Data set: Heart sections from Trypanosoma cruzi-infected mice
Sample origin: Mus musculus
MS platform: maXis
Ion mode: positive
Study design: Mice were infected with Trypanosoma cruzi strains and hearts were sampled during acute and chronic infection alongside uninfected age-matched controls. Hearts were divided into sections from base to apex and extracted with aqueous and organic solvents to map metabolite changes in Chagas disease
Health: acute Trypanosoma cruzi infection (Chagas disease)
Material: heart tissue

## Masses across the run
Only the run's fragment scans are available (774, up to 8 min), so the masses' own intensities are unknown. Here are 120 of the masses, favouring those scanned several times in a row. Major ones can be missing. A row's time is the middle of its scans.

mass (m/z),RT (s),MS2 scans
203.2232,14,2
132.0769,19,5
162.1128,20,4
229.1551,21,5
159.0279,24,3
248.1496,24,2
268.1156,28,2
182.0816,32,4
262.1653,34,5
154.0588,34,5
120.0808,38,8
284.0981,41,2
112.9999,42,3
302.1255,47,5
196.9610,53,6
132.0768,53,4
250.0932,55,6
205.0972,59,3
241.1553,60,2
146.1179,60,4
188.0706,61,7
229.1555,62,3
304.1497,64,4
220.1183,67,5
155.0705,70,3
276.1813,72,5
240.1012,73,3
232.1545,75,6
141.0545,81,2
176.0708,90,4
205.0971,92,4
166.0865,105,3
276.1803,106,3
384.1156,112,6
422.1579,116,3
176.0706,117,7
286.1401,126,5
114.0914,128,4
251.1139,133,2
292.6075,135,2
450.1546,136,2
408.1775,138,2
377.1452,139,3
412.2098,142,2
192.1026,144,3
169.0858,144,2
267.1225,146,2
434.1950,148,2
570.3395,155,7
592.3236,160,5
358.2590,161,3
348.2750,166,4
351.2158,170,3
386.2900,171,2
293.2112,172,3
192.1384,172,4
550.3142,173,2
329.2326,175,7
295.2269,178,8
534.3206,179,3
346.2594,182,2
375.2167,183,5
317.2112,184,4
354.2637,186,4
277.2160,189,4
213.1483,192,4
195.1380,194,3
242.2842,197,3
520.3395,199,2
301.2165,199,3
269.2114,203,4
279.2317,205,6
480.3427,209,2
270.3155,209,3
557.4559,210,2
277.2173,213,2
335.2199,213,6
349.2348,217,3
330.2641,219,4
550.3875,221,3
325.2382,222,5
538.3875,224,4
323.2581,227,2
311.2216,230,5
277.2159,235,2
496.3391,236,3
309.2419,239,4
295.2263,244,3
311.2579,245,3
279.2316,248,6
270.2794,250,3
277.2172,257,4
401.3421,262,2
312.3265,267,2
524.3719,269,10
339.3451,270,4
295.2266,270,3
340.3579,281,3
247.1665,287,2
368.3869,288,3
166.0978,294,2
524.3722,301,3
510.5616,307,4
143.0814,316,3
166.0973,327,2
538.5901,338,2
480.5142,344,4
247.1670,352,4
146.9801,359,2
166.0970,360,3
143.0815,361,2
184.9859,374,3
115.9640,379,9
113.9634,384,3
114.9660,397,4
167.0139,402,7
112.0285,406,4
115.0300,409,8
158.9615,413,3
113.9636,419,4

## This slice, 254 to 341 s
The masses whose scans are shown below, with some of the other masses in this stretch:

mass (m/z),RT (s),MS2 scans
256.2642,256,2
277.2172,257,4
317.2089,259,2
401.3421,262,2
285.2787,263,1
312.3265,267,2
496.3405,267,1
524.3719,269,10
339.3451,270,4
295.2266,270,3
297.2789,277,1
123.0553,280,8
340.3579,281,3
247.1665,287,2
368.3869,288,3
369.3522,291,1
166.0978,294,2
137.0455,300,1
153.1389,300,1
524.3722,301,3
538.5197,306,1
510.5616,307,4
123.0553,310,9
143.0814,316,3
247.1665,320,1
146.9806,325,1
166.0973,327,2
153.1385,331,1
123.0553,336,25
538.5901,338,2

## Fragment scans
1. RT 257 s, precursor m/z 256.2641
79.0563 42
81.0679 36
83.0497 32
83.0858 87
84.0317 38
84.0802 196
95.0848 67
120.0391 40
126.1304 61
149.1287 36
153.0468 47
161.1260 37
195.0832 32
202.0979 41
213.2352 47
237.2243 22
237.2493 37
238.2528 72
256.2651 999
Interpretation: Precursor loses H2O to 238.2528. Candidate ion formulas, none certain: C16H34NO+ 0.84. If right, neutral C16H33NO, [M+H]+. Assuming C16H34NO+: assigned product ions: 238.2528 C16H32N+, 95.0848 C7H11+, 84.0802 C5H10N+, 83.0858 C6H11+, 83.0497 C5H7O+.

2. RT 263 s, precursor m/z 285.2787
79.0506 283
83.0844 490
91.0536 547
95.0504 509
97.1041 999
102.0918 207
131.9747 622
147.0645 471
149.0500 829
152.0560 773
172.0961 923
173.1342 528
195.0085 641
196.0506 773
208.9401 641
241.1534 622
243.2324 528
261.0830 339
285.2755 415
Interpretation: Best ion formula, uncertain: C18H37O2+. A better scan would help confirm this. Some main peaks are unassigned, so the spectrum may be mixed.

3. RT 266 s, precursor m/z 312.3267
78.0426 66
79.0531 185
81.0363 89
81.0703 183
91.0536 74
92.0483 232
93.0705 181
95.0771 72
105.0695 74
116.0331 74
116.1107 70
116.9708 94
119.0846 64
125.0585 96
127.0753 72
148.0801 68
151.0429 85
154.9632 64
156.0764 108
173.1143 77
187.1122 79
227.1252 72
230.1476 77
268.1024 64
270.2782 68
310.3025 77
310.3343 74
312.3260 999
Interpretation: Best ion formula, uncertain: C20H42NO+. A better scan would help confirm this.

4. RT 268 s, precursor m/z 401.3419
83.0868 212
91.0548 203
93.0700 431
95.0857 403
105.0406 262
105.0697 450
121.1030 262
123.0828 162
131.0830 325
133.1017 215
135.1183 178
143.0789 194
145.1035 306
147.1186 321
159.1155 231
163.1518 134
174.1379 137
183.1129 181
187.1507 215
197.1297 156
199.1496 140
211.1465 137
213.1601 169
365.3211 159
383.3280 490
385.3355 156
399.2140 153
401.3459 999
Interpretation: Precursor loses 2 H2O to 365.3211. Candidate ion formulas, none certain: C27H45O2+ 0.90. Assuming C27H45O2+: fragment formulas: 383.3280 C27H43O+, 365.3211 C27H41+, 211.1465 C16H19+, 159.1155 C12H15+, 133.1017 C10H13+, 105.0697 C8H9+, 95.0857 C7H11+, 93.0700 C7H9+, 91.0548 C7H7+.

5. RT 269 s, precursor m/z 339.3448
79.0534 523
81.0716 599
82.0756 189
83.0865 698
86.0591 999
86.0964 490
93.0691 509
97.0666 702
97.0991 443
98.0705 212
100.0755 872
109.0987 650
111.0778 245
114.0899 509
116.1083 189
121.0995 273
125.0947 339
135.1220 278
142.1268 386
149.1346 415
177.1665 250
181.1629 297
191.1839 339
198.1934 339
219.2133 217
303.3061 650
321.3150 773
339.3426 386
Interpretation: Best ion formula, uncertain: C22H44NO+. What was isolated is the M+1 isotope of that ion.

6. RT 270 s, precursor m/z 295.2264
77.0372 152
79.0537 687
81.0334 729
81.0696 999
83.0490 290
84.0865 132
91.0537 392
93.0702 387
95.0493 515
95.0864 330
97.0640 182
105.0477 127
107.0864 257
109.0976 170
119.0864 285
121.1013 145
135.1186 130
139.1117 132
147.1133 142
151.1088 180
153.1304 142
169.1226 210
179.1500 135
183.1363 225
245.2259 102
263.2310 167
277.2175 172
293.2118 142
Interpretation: The ion is C18H31O3+. Confidence 0.98. Likely class: Fatty Acyls. A better scan would help confirm this.
Peak formulas, by exact mass: 169.1226 C10H17O2+ | 139.1117 C9H15O+ | 121.1013 C9H13+ | 97.0640 C6H9O+ | 95.0493 C6H7O+ | 93.0702 C7H9+ | 91.0537 C7H7+ | 83.0490 C5H7O+ | 81.0696 C6H9+ | 81.0334 C5H5O+ | 79.0537 C6H7+

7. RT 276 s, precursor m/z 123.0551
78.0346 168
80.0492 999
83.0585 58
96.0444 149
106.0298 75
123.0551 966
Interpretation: Likely Nicotinamide, NC(=O)c1cccnc1 (C6H6N2O, [M+H]+). Confidence 0.90. Likely class: Pyridines and derivatives.
Peak formulas, by exact mass: 123.0551 precursor | 96.0444 C5H6NO+ loss of HCN | 80.0492 C5H6N+ loss of HNCO | 78.0346 C5H4N+ loss of CH3NO
Ranked candidates for C6H6N2O [M+H]+: Nicotinamide, NC(=O)c1cccnc1 0.90 | other 0.10

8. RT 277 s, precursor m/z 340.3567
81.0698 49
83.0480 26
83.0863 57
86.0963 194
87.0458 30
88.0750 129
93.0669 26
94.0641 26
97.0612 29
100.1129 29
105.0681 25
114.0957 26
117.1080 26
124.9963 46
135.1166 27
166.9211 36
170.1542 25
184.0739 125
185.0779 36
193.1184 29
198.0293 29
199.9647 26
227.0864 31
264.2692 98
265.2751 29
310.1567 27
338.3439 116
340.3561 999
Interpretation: Fragments with one fitting formula: 170.1542 C10H20NO+, 135.1166 C10H15+, 94.0641 C6H8N+, 88.0750 C4H10NO+, 86.0963 C5H12N+, 83.0863 C6H11+, 81.0698 C6H9+.

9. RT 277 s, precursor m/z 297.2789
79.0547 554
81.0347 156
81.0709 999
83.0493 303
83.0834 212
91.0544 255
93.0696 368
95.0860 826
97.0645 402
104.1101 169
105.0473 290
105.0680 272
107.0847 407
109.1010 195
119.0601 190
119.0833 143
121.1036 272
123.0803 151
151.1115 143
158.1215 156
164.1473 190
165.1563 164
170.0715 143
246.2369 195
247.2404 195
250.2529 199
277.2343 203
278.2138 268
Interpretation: The ion is C19H37O2+.

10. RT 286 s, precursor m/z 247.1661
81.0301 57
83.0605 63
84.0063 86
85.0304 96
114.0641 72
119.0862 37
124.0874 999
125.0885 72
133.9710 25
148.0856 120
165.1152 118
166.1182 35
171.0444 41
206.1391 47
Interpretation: The ion is C12H19N6+. A better scan would help confirm this. Confidence 0.97.
Peak formulas, by exact mass: 206.1391 C10H16N5+ loss of C2H3N | 148.0856 C8H10N3+ loss of C4H9N3 | 124.0874 C6H10N3+ | 83.0605 C4H7N2+

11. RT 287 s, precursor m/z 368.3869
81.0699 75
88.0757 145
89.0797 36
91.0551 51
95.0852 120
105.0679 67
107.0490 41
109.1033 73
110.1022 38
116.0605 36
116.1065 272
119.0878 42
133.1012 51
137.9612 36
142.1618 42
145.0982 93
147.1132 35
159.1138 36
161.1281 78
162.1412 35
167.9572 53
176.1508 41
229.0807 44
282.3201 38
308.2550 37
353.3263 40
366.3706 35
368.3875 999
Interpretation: Best ion formula, uncertain: C24H50NO+. A better scan would help confirm this.

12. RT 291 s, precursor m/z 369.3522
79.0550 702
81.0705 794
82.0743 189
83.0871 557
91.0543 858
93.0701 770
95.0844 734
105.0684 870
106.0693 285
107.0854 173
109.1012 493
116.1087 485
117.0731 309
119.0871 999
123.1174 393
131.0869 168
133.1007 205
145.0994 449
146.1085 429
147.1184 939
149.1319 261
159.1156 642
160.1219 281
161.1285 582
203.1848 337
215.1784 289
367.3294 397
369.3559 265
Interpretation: The ion is C27H45+.

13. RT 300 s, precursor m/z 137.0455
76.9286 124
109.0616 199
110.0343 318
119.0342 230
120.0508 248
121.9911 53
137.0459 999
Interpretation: Tentatively Allopurinol, Oc1ncnc2n[nH]cc12 (C5H4N4O, [M+H]+).

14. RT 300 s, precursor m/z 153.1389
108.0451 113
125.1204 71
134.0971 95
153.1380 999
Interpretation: Best ion formula, uncertain: C9H17N2+.

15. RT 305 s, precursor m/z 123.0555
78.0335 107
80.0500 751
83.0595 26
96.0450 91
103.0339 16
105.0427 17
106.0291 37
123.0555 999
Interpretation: Likely Nicotinamide, NC(=O)c1cccnc1 (C6H6N2O, [M+H]+). Confidence 0.89. Likely class: Pyridines and derivatives.
Peak formulas, by exact mass: 123.0555 precursor | 106.0291 C6H4NO+ loss of NH3 | 96.0450 C5H6NO+ loss of HCN | 80.0500 C5H6N+ loss of HNCO | 78.0335 C5H4N+ loss of CH3NO
Ranked candidates for C6H6N2O [M+H]+: Nicotinamide, NC(=O)c1cccnc1 0.89 | other 0.11

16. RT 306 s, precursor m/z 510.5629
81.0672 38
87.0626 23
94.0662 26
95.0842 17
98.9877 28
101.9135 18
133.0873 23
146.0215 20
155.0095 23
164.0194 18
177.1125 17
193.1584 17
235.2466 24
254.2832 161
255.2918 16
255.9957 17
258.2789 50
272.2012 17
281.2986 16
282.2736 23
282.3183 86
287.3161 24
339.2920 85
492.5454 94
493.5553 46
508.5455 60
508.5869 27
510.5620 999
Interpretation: Best ion formula, uncertain: C34H72NO+. A better scan would help confirm this.

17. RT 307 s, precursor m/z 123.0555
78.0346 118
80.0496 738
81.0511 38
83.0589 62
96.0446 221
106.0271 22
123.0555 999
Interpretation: Likely Nicotinamide, NC(=O)c1cccnc1 (C6H6N2O, [M+H]+). Confidence 0.85. Likely class: Pyridines and derivatives. A better scan would help confirm this.
Peak formulas, by exact mass: 123.0555 precursor | 96.0446 C5H6NO+ loss of HCN | 80.0496 C5H6N+ loss of HNCO | 78.0346 C5H4N+ loss of CH3NO
Ranked candidates for C6H6N2O [M+H]+: Nicotinamide, NC(=O)c1cccnc1 0.85 | other 0.15

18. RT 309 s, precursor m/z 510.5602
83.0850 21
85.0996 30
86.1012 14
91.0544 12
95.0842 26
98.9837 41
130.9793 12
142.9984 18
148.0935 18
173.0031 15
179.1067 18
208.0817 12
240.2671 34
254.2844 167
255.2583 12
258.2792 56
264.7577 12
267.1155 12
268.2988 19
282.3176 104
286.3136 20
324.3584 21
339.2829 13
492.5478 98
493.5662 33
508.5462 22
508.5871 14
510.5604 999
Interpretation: Best ion formula, uncertain: C34H72NO+. Confidence 0.83.
Peak formulas, by exact mass: 510.5604 precursor | 492.5478 C34H70N+ loss of H2O | 268.2988 C18H38N+ | 258.2792 C16H36NO+ | 254.2844 C17H36N+ | 240.2671 C16H34N+ | 83.0850 C6H11+
Ranked candidates for C34H71NO [M+H]+: 1-(octadecylamino)hexadecan-2-ol, CCCCCCCCCCCCCCCCCCNCC(O)CCCCCCCCCCCCCC 0.21 | 1-(hexadecylamino)octadecan-2-ol, CCCCCCCCCCCCCCCCNCC(O)CCCCCCCCCCCCCCCC 0.16 | N-hexadecyl-N-octadecylhydroxylamine, CCCCCCCCCCCCCCCCCCN(O)CCCCCCCCCCCCCCCC 0.15 | 1-(octadecan-2-ylamino)hexadecan-2-ol, CCCCCCCCCCCCCCCCC(C)NCC(O)CCCCCCCCCCCCCC 0.03 | other 0.45

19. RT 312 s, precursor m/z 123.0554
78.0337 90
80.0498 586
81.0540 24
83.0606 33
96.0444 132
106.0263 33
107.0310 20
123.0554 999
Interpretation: Likely Nicotinamide, NC(=O)c1cccnc1 (C6H6N2O, [M+H]+). Confidence 0.89. Likely class: Pyridines and derivatives.
Peak formulas, by exact mass: 123.0554 precursor | 96.0444 C5H6NO+ loss of HCN | 80.0498 C5H6N+ loss of HNCO | 78.0337 C5H4N+ loss of CH3NO
Ranked candidates for C6H6N2O [M+H]+: Nicotinamide, NC(=O)c1cccnc1 0.89 | other 0.11

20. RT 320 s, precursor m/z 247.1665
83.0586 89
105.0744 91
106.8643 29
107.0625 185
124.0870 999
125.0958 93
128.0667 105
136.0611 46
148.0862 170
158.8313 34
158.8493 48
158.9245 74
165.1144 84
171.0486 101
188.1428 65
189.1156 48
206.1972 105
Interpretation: The ion is C12H19N6+. A better scan would help confirm this. Confidence 0.97.
Peak formulas, by exact mass: 148.0862 C8H10N3+ loss of C4H9N3 | 136.0611 C5H6N5+ | 124.0870 C6H10N3+

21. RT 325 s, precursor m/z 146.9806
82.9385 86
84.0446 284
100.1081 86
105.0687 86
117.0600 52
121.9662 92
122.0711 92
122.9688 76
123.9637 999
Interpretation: Reads as inorganic or metal-containing ion. Confidence 0.80.

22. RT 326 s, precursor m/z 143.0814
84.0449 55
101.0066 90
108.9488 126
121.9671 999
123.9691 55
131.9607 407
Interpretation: Best ion formula, uncertain: C6H11N2O2+. Some main peaks are unassigned, so the spectrum may be mixed.

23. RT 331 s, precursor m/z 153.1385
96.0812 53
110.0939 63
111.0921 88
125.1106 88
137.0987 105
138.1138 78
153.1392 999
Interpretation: The ion is C9H17N2+. A better scan would help confirm this.

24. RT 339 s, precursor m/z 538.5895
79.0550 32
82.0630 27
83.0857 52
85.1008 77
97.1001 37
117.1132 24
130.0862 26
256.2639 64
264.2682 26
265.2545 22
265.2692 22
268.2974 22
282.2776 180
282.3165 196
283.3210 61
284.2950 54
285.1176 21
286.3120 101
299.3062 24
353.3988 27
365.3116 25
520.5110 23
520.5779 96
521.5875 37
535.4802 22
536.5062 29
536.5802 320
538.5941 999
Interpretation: Best ion formula, uncertain: C36H76NO+. A better scan would help confirm this.

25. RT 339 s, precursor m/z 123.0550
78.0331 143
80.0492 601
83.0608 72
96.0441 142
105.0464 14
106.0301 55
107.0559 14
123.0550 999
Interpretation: Likely Nicotinamide, NC(=O)c1cccnc1 (C6H6N2O, [M+H]+). Confidence 0.89. Likely class: Pyridines and derivatives.
Peak formulas, by exact mass: 123.0550 precursor | 96.0441 C5H6NO+ loss of HCN | 80.0492 C5H6N+ loss of HNCO | 78.0331 C5H4N+ loss of CH3NO
Ranked candidates for C6H6N2O [M+H]+: Nicotinamide, NC(=O)c1cccnc1 0.89 | other 0.11

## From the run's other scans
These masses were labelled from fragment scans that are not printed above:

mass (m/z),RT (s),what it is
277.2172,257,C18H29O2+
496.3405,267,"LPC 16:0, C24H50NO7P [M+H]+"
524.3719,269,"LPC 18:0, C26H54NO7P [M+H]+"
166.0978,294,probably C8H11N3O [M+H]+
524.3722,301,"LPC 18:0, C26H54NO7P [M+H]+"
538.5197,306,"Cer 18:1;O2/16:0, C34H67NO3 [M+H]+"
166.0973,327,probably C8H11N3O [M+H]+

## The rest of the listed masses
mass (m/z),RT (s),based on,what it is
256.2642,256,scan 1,unknown
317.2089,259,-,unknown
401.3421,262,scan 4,unknown
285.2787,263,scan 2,tentatively C18H37O2+ (the spectrum may be mixed)
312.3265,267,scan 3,tentatively C20H42NO+
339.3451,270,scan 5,perhaps an isotope peak of C22H44NO+
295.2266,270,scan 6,probably C18H31O3+
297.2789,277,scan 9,probably C19H37O2+
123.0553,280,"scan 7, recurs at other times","likely Nicotinamide, C6H6N2O [M+H]+ (perhaps background, or a peak's tail)"
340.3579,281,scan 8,unknown
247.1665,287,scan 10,probably C12H19N6+
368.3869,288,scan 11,tentatively C24H50NO+
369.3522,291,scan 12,probably C27H45+
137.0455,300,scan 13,"tentatively Allopurinol, C5H4N4O [M+H]+"
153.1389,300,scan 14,tentatively C9H17N2+
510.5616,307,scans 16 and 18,tentatively C34H72NO+
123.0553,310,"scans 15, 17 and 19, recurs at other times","likely Nicotinamide, C6H6N2O [M+H]+ (perhaps background, or a peak's tail)"
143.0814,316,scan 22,tentatively C6H11N2O2+ (the spectrum may be mixed)
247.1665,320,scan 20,probably C12H19N6+
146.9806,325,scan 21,probably an inorganic or metal-containing ion
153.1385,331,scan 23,probably C9H17N2+
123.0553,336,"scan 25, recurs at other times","likely Nicotinamide, C6H6N2O [M+H]+ (perhaps background, or a peak's tail)"
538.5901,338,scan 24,tentatively C36H76NO+